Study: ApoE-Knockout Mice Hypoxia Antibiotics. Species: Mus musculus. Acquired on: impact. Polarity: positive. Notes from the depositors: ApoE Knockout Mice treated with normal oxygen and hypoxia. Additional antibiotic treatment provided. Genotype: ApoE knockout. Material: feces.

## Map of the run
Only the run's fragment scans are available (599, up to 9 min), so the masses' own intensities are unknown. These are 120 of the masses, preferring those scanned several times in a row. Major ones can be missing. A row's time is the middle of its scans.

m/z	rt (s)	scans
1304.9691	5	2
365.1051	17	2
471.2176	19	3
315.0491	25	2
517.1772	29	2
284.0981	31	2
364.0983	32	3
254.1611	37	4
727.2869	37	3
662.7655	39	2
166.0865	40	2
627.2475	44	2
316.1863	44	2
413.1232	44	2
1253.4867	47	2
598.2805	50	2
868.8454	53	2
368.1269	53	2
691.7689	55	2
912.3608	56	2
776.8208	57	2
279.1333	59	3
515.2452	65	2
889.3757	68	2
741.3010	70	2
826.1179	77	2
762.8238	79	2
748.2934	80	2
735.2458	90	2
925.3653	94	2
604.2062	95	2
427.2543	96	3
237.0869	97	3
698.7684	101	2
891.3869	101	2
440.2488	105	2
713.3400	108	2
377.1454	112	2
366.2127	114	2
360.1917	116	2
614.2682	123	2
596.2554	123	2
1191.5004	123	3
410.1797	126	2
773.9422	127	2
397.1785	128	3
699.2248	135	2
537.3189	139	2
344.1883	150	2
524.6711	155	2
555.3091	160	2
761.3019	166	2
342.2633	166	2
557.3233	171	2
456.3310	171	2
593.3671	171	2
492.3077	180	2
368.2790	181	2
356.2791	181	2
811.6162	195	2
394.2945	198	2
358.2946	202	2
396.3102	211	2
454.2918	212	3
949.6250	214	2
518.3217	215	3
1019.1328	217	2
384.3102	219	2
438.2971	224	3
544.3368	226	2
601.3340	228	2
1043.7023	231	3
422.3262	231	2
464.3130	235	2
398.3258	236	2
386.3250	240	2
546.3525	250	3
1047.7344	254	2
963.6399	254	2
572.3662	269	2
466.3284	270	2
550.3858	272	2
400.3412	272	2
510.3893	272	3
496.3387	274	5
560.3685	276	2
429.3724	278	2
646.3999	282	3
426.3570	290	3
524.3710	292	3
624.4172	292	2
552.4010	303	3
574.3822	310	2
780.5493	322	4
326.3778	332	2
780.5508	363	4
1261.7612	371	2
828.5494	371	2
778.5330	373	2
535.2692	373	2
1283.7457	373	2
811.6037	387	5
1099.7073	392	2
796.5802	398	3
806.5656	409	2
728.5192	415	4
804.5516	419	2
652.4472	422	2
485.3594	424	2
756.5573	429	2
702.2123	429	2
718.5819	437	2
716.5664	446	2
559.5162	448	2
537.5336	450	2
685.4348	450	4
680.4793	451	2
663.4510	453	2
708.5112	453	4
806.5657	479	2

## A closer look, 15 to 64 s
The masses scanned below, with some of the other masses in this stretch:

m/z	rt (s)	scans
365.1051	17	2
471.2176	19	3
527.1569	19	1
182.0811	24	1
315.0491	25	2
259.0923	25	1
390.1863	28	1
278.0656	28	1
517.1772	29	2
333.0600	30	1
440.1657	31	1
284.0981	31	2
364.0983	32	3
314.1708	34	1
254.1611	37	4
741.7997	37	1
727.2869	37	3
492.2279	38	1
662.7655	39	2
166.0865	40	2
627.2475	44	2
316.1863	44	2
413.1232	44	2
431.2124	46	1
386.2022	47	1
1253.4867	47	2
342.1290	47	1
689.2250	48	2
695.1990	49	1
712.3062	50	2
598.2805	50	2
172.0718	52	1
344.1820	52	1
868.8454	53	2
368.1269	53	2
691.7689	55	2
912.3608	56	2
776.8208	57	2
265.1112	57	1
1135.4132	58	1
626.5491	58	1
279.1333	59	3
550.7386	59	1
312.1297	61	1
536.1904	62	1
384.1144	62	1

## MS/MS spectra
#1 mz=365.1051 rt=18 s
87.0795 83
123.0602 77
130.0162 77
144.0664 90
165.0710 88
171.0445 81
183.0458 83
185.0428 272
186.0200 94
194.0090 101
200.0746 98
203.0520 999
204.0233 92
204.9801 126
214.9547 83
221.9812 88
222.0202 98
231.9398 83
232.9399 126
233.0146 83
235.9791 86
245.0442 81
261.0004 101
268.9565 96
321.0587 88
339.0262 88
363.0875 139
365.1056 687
Composition C12H22NaO11+; not identified further. This scan alone may not settle the call.
Peak assignments: 365.1056 C12H22NaO11+ (precursor) | 203.0520 C6H12NaO6+ | 171.0445 C11H7O2+ | 87.0795 C5H11O+

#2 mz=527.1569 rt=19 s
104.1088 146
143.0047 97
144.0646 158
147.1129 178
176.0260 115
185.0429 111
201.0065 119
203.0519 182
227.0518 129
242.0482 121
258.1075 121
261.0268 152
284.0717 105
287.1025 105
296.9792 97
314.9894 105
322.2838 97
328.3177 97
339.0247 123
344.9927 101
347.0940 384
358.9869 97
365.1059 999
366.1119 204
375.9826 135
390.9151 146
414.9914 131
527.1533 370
Composition C18H32NaO16+; not identified further.

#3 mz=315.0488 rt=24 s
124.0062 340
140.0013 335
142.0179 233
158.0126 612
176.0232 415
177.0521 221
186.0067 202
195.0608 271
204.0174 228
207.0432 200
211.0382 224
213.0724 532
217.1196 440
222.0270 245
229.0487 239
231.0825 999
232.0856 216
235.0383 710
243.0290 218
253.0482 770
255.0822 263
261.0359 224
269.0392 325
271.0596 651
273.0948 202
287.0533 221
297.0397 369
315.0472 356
Composition C16H11O7+; not identified further. This scan alone may not settle the call. Some main peaks are unassigned, so the spectrum may be mixed.

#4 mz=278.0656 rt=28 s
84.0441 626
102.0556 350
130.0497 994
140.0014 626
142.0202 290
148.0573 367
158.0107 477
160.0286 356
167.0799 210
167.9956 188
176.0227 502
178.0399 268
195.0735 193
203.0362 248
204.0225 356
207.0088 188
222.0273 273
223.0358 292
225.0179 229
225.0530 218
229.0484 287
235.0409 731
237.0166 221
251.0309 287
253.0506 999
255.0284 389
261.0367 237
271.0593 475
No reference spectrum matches. No formula scored well. Low-mass fragments fit 130.0497 C5H8NO3+, 84.0441 C4H6NO+.

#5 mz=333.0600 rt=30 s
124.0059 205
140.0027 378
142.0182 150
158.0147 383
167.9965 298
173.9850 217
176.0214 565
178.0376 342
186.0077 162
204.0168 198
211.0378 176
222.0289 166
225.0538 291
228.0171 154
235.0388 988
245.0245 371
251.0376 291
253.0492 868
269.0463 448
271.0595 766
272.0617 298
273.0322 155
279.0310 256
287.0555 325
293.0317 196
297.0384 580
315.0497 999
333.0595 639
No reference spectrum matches. No formula scored well. Mass differences fit H2O to 315.0497, 2 H2O to 297.0384, CH2O2 to 287.0555, C5H7NO3 to 204.0168.

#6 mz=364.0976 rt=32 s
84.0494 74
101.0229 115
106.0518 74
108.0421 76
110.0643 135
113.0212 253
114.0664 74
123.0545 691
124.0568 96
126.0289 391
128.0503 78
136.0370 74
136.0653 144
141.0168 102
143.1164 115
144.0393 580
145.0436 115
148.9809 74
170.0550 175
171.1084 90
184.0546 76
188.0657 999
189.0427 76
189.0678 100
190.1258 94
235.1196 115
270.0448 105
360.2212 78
Ion formula probably C12H18N3O10+.
Peak assignments: 270.0448 C7H12NO10+ (C5H6N2 lost) | 188.0657 C6H10N3O4+ | 170.0550 C6H8N3O3+ | 144.0393 C4H6N3O3+ | 141.0168 C4H3N3O3+• | 126.0289 C4H4N3O2+ | 123.0545 C6H7N2O+ | 114.0664 C4H8N3O+ | 113.0212 C3H3N3O2+• | 101.0229 C4H5O3+
Possible structures for C12H17N3O10 [M+H]+ (probability): O=C(O)C1OC(OCCn2c([N+](=O)[O-])cnc2CO)C(O)C(O)C1O 0.40 | not listed 0.60

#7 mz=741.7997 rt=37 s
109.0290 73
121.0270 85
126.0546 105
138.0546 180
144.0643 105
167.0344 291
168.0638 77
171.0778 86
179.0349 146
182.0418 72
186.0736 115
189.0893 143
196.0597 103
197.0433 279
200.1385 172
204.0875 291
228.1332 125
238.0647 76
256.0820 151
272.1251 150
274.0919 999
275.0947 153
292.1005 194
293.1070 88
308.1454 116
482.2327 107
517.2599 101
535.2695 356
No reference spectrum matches. No formula scored well. Low-mass fragments fit 138.0546 C7H8NO2+, 126.0546 C6H8NO2+, 109.0290 C6H5O2+.

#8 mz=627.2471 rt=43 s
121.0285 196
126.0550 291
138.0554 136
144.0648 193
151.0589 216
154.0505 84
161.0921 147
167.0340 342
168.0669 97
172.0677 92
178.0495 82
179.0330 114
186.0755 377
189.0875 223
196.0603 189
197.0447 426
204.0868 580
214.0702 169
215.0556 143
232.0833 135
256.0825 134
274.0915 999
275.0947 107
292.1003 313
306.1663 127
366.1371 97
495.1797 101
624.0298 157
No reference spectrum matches. No formula scored well. Low-mass fragments fit 144.0648 C6H10NO3+, 138.0554 C7H8NO2+, 126.0550 C6H8NO2+.

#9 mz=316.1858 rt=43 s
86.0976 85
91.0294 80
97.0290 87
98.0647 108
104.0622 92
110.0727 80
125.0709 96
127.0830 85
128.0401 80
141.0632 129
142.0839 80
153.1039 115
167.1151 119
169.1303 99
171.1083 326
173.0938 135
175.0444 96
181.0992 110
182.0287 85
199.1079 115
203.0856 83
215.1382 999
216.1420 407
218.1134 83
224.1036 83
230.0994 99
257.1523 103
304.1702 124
Ion formula probably C14H26N3O5+. Some main peaks are unassigned, so the spectrum may be mixed.

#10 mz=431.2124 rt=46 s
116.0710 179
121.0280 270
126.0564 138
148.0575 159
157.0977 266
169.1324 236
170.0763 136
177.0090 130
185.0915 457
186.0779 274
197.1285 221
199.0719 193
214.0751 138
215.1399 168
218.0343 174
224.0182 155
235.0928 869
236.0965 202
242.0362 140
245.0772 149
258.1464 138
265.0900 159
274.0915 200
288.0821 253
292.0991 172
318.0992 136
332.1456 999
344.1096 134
Ion formula probably C18H31N4O8+.
Peak assignments: 344.1096 C13H18N3O8+ (C5H13N lost) | 332.1456 C13H22N3O7+ (C5H9NO lost) | 288.0821 C10H14N3O7+ | 274.0915 C11H16NO7+ | 245.0772 C9H13N2O6+ | 235.0928 C8H15N2O6+ | 224.0182 C9H6NO6+ | 199.0719 C8H11N2O4+ | 197.1285 C10H17N2O2+ | 186.0779 C11H10N2O+• | 185.0915 C8H13N2O3+ | 170.0763 C3H12N3O5+ | 169.1324 C9H17N2O+ | 157.0977 C7H13N2O2+ | 121.0280 C7H5O2+ | 116.0710 C5H10NO2+

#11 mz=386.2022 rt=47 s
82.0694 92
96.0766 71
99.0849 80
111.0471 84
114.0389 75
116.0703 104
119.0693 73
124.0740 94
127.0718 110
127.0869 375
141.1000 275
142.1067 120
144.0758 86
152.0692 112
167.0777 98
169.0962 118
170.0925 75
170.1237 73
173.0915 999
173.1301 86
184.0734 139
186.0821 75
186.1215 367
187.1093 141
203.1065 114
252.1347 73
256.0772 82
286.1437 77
Likely formula C16H27N5O6 ([M+H]+, ion C16H28N5O6+). This scan alone may not settle the call.
Peak assignments: 252.1347 C12H18N3O3+ | 203.1065 C13H15O2+ | 187.1093 C11H13N3+• | 173.0915 C7H13N2O3+ | 170.0925 C7H12N3O2+ | 169.0962 C8H13N2O2+ | 152.0692 C6H8N4O+• | 144.0758 C5H10N3O2+ | 127.0869 C6H11N2O+ | 119.0693 C5H11O3+ | 116.0703 C5H10NO2+
Possible structures for C16H27N5O6 [M+H]+ (probability): CC(C)C(NC(=O)C(N)CC(N)=O)C(=O)N1CCCC1C(=O)NCC(=O)O (in silico) 0.15 | not listed 0.85

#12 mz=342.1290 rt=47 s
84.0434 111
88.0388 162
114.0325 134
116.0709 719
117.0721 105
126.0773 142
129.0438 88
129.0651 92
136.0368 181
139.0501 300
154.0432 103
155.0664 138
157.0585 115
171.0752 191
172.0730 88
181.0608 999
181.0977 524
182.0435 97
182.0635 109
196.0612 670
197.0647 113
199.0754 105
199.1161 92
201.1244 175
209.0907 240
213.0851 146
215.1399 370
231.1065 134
Likely formula C14H19N3O7 ([M+H]+, ion C14H20N3O7+). This scan alone may not settle the call.
Peak assignments: 209.0907 C10H13N2O3+ | 199.0754 C13H11O2+ | 182.0435 C8H8NO4+ | 181.0977 C9H13N2O2+ | 181.0608 C8H9N2O3+ | 171.0752 C7H11N2O3+ | 155.0664 C3H11N2O5+ | 139.0501 C6H7N2O2+ | 129.0651 C5H9N2O2+ | 129.0438 C8H5N2+ | 116.0709 C5H10NO2+ | 88.0388 C3H6NO2+ | 84.0434 C4H6NO+
Possible structures for C14H19N3O7 [M+H]+ (probability): O=C(O)CC(NC(=O)C1CCC(=O)N1)C(=O)N1CCCC1C(=O)O (in silico) 0.07 | O=C1CCC(C(=O)NC(CC(=O)N2CCCC2C(=O)O)C(=O)O)N1 (in silico) 0.03 | not listed 0.90

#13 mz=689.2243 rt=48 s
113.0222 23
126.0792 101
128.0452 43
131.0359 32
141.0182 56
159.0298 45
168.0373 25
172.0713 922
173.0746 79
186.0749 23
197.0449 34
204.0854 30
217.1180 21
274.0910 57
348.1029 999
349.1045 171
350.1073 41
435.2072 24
Ion formula probably C25H41N2O20+. Class: Organooxygen compounds. This scan alone may not settle the call.
Peak assignments: 348.1029 C24H14NO2+ | 274.0910 C11H16NO7+ | 141.0182 C6H5O4+

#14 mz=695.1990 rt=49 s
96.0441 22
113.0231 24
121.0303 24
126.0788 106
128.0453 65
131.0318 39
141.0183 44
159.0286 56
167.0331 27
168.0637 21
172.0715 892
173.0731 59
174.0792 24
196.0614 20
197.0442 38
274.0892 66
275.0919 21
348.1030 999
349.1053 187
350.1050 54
Ion formula probably C24H35N6O18+. Class: Organooxygen compounds.
Peak assignments: 348.1030 C12H18N3O9+ | 172.0715 C6H10N3O3+ | 159.0286 C6H7O5+ | 141.0183 C6H5O4+ | 128.0453 C4H6N3O2+

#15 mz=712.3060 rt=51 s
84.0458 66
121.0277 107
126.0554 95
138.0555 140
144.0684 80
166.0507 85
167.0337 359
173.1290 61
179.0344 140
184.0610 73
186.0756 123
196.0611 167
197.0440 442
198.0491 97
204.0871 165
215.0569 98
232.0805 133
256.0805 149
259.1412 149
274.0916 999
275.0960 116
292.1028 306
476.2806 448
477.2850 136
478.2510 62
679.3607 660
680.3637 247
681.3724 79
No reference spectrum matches. No formula scored well. Low-mass fragments fit 138.0555 C7H8NO2+, 126.0554 C6H8NO2+.

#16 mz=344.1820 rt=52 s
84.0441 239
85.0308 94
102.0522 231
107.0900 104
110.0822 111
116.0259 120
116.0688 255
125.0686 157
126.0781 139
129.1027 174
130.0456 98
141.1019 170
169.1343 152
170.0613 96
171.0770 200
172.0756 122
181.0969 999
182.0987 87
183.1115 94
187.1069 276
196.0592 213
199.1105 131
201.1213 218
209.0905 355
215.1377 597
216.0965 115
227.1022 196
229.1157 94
Ion formula probably C15H26N3O6+. This scan alone may not settle the call.
Peak assignments: 227.1022 C10H15N2O4+ | 216.0965 C8H14N3O4+ | 215.1377 C10H19N2O3+ | 199.1105 C14H15O+ | 196.0592 C9H10NO4+ | 187.1069 C8H15N2O3+ | 183.1115 C9H15N2O2+ | 181.0969 C9H13N2O2+ | 172.0756 C11H10NO+ | 171.0770 C7H11N2O3+ | 141.1019 C7H13N2O+ | 129.1027 C6H13N2O+ | 84.0441 C4H6NO+
Possible structures for C15H25N3O6 [M+H]+ (probability): Glu-Val-Pro, CC(C)C(NC(=O)C(N)CCC(=O)O)C(=O)N1CCCC1C(=O)O 0.10 | Asp-Ile-Pro, CCC(C)C(NC(=O)C(N)CC(=O)O)C(=O)N1CCCC1C(=O)O 0.03 | not listed 0.87

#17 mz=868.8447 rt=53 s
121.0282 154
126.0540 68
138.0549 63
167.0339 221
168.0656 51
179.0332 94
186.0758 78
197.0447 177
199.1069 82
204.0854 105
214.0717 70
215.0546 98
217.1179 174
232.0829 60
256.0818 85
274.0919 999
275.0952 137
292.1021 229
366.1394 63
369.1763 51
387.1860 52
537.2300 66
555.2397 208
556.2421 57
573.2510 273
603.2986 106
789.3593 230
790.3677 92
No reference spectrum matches. No formula scored well. Low-mass fragments fit 168.0656 C8H10NO3+, 138.0549 C7H8NO2+.

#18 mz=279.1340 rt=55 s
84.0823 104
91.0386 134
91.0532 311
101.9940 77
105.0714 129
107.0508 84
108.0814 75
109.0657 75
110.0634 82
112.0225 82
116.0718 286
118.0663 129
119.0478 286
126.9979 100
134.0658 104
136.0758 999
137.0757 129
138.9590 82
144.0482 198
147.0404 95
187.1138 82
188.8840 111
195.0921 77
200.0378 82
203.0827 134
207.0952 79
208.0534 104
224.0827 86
Likely formula C14H18N2O4 ([M+H]+, ion C14H19N2O4+).

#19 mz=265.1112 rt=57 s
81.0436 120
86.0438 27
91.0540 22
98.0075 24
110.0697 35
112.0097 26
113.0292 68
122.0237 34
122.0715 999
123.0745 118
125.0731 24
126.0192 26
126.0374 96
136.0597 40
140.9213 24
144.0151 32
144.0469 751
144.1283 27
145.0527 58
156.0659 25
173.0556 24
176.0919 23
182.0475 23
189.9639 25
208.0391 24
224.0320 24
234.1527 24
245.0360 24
Composition C12H17N4OS+; not identified further. Class: Diazines. This scan alone may not settle the call.
Peak assignments: 144.0469 C6H10NOS+ | 126.0374 C6H8NS+ | 122.0715 C6H8N3+ | 81.0436 C4H5N2+

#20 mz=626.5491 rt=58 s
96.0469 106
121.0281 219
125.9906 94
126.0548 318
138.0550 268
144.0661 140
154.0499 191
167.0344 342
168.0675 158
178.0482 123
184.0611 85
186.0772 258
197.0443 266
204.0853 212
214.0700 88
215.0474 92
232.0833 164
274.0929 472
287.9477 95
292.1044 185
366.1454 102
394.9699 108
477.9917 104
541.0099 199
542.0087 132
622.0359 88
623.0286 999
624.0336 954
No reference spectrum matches. No formula scored well. Low-mass fragments fit 154.0499 C7H8NO3+, 138.0550 C7H8NO2+, 126.0548 C6H8NO2+.

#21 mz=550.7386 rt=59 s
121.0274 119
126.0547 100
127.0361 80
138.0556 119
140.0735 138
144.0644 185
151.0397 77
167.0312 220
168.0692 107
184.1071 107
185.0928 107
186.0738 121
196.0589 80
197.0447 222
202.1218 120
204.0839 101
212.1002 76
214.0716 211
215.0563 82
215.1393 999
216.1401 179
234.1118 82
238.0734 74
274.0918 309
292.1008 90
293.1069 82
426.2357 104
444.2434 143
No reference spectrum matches. No formula scored well. Low-mass fragments fit 144.0644 C6H10NO3+, 126.0547 C6H8NO2+.

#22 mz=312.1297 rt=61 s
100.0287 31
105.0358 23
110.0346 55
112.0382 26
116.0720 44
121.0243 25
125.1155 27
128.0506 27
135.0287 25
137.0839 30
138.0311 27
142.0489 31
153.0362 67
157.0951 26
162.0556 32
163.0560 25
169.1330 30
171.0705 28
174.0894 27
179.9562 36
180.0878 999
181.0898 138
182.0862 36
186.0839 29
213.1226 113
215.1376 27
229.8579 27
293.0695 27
Likely N2,N2-Dimethylguanosine, CN(C)c1nc2c(ncn2C2OC(CO)C(O)C2O)c(=O)[nH]1 (C12H17N5O5, [M+H]+). Class: Purine nucleosides.
Peak assignments: 213.1226 C10H17N2O3+ (C2HN3O2 lost) | 180.0878 C7H10N5O+ from *n1cnc2c(=O)[nH]c(N(C)C)nc21 | 110.0346 C4H4N3O+
Possible structures for C12H17N5O5 [M+H]+ (probability): N2,N2-Dimethylguanosine, CN(C)c1nc2c(ncn2C2OC(CO)C(O)C2O)c(=O)[nH]1 0.82 | not listed 0.18

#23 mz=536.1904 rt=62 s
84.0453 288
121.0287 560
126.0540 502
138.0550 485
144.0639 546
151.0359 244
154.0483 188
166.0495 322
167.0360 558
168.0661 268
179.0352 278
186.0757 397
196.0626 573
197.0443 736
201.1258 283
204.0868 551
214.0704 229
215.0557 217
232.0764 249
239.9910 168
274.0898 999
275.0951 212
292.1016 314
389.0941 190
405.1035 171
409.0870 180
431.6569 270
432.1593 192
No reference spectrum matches. No formula scored well. Low-mass fragments fit 138.0550 C7H8NO2+.

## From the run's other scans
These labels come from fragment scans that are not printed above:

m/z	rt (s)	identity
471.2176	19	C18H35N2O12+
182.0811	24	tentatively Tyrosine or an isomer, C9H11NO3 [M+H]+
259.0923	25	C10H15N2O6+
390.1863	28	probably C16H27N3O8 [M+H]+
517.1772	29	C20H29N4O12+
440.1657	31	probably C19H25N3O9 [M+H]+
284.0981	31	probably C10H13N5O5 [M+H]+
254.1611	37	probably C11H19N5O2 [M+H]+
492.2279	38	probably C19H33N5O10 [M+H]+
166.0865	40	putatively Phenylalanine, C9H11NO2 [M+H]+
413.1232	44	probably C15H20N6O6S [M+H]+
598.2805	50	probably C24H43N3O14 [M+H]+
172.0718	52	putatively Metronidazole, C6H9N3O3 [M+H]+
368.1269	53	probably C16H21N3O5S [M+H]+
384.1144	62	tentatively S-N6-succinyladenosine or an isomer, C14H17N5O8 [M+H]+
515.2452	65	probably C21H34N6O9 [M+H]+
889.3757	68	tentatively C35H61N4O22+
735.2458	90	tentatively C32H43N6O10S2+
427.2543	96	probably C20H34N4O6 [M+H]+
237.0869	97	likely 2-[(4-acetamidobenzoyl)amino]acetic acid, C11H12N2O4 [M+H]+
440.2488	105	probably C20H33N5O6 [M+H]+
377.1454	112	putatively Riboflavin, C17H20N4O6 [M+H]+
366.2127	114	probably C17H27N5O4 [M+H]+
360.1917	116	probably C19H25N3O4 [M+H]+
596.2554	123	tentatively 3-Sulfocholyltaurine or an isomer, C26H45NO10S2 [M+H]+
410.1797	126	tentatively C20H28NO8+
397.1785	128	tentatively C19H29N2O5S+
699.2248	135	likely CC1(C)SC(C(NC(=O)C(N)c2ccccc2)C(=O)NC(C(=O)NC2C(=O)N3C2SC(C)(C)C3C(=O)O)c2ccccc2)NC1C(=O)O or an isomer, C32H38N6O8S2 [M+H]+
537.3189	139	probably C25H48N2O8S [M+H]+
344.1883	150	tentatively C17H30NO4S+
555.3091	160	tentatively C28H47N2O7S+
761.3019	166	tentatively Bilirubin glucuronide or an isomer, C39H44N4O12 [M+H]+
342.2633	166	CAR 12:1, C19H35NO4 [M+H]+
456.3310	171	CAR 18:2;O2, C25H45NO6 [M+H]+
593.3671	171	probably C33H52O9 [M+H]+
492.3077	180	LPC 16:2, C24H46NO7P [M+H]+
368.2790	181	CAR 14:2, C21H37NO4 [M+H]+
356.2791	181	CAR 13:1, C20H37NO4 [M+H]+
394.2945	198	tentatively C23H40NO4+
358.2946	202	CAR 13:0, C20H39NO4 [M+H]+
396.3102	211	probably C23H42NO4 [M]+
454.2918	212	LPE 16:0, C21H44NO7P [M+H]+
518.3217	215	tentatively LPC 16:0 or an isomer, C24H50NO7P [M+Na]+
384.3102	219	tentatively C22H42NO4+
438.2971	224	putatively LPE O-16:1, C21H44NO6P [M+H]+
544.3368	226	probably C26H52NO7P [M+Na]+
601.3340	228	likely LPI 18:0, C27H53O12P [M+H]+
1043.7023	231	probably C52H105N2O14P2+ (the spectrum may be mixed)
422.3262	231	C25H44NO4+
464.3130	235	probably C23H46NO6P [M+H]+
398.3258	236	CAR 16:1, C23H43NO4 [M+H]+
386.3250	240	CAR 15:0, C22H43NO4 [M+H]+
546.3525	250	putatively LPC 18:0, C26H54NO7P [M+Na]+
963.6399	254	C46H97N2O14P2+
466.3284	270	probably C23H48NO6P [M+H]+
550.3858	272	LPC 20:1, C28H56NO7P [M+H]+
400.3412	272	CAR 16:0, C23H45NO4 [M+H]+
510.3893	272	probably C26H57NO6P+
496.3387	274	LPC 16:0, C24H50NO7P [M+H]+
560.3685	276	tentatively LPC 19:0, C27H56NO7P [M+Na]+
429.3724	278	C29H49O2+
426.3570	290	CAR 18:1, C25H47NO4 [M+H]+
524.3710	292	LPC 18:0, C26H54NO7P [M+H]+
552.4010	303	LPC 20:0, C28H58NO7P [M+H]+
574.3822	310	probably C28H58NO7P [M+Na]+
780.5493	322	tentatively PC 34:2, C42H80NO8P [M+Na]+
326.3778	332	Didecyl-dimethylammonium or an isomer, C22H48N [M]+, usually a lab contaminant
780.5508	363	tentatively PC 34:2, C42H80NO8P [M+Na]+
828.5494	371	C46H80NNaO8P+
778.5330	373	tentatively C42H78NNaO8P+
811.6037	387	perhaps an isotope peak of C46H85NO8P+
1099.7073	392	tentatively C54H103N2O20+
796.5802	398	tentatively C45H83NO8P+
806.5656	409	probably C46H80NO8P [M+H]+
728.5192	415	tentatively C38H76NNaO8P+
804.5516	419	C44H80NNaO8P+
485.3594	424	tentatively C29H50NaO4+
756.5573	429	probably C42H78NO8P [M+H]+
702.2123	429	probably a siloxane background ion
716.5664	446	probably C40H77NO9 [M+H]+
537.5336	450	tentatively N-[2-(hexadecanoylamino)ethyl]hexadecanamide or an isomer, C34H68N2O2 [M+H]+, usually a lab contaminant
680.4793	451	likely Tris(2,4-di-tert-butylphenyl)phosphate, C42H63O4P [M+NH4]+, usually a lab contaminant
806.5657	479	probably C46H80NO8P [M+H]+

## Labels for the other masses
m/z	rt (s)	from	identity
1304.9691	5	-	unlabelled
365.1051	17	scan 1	probably C12H22NaO11+
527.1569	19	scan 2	probably C18H32NaO16+
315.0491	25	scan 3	probably C16H11O7+ (the spectrum may be mixed)
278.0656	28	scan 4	unlabelled
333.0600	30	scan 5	unlabelled
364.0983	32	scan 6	tentatively C12H18N3O10+
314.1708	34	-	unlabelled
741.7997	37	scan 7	unlabelled
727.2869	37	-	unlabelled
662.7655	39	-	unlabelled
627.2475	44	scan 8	unlabelled
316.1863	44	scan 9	tentatively C14H26N3O5+ (the spectrum may be mixed)
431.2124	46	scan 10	tentatively C18H31N4O8+
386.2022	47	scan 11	probably C16H27N5O6 [M+H]+
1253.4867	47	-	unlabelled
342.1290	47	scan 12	probably C14H19N3O7 [M+H]+
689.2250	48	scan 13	tentatively C25H41N2O20+
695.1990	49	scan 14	tentatively C24H35N6O18+
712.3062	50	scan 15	unlabelled
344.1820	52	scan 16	tentatively C15H26N3O6+
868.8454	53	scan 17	unlabelled
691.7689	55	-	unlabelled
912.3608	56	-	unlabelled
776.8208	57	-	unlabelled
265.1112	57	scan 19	probably C12H17N4OS+
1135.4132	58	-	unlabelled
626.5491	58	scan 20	unlabelled
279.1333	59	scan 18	probably C14H18N2O4 [M+H]+
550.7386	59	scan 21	unlabelled
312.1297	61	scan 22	likely N2,N2-Dimethylguanosine, C12H17N5O5 [M+H]+
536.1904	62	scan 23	unlabelled
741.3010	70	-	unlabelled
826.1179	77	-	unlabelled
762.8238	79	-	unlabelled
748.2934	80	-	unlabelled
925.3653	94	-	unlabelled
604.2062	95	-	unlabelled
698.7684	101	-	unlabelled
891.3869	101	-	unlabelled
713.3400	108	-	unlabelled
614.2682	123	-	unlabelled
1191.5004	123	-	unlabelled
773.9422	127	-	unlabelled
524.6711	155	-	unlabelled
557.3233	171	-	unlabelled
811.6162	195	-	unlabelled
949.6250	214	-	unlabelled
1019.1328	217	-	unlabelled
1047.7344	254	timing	probably [2M+H]+ of the molecule that gives 546.3525 (putatively LPC 18:0)
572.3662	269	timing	probably [M+Na]+ of the molecule that gives 550.3858 (LPC 20:1)
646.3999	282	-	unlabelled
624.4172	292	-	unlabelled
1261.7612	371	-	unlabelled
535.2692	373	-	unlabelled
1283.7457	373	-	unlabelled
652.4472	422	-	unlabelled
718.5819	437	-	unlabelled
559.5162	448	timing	probably [M+Na]+ of the molecule that gives 537.5336 (tentatively N-[2-(hexadecanoylamino)ethyl]hexadecanamide or an isomer), usually a lab contaminant
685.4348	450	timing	probably [M+Na]+ of the molecule that gives 680.4793 (likely Tris(2,4-di-tert-butylphenyl)phosphate), usually a lab contaminant
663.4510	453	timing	probably [M+H]+ of the molecule that gives 680.4793 (likely Tris(2,4-di-tert-butylphenyl)phosphate), usually a lab contaminant
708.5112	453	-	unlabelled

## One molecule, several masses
- At 250 s, 2 masses probably come from one molecule, putatively LPC 18:0 (C26H54NO7P): 546.3525 [M+Na]+ and 1047.7344 [2M+H]+.
- At 272 s, 2 masses probably come from one molecule, LPC 20:1 (C28H56NO7P): 550.3858 [M+H]+ and 572.3662 [M+Na]+.
- At 450 s, 2 masses probably come from one molecule, tentatively N-[2-(hexadecanoylamino)ethyl]hexadecanamide or an isomer (C34H68N2O2), usually a lab contaminant: 537.5336 [M+H]+ and 559.5162 [M+Na]+.
- At 451 s, 3 masses probably come from one molecule, likely Tris(2,4-di-tert-butylphenyl)phosphate (C42H63O4P), usually a lab contaminant: 680.4793 [M+NH4]+, 663.4510 [M+H]+ and 685.4348 [M+Na]+.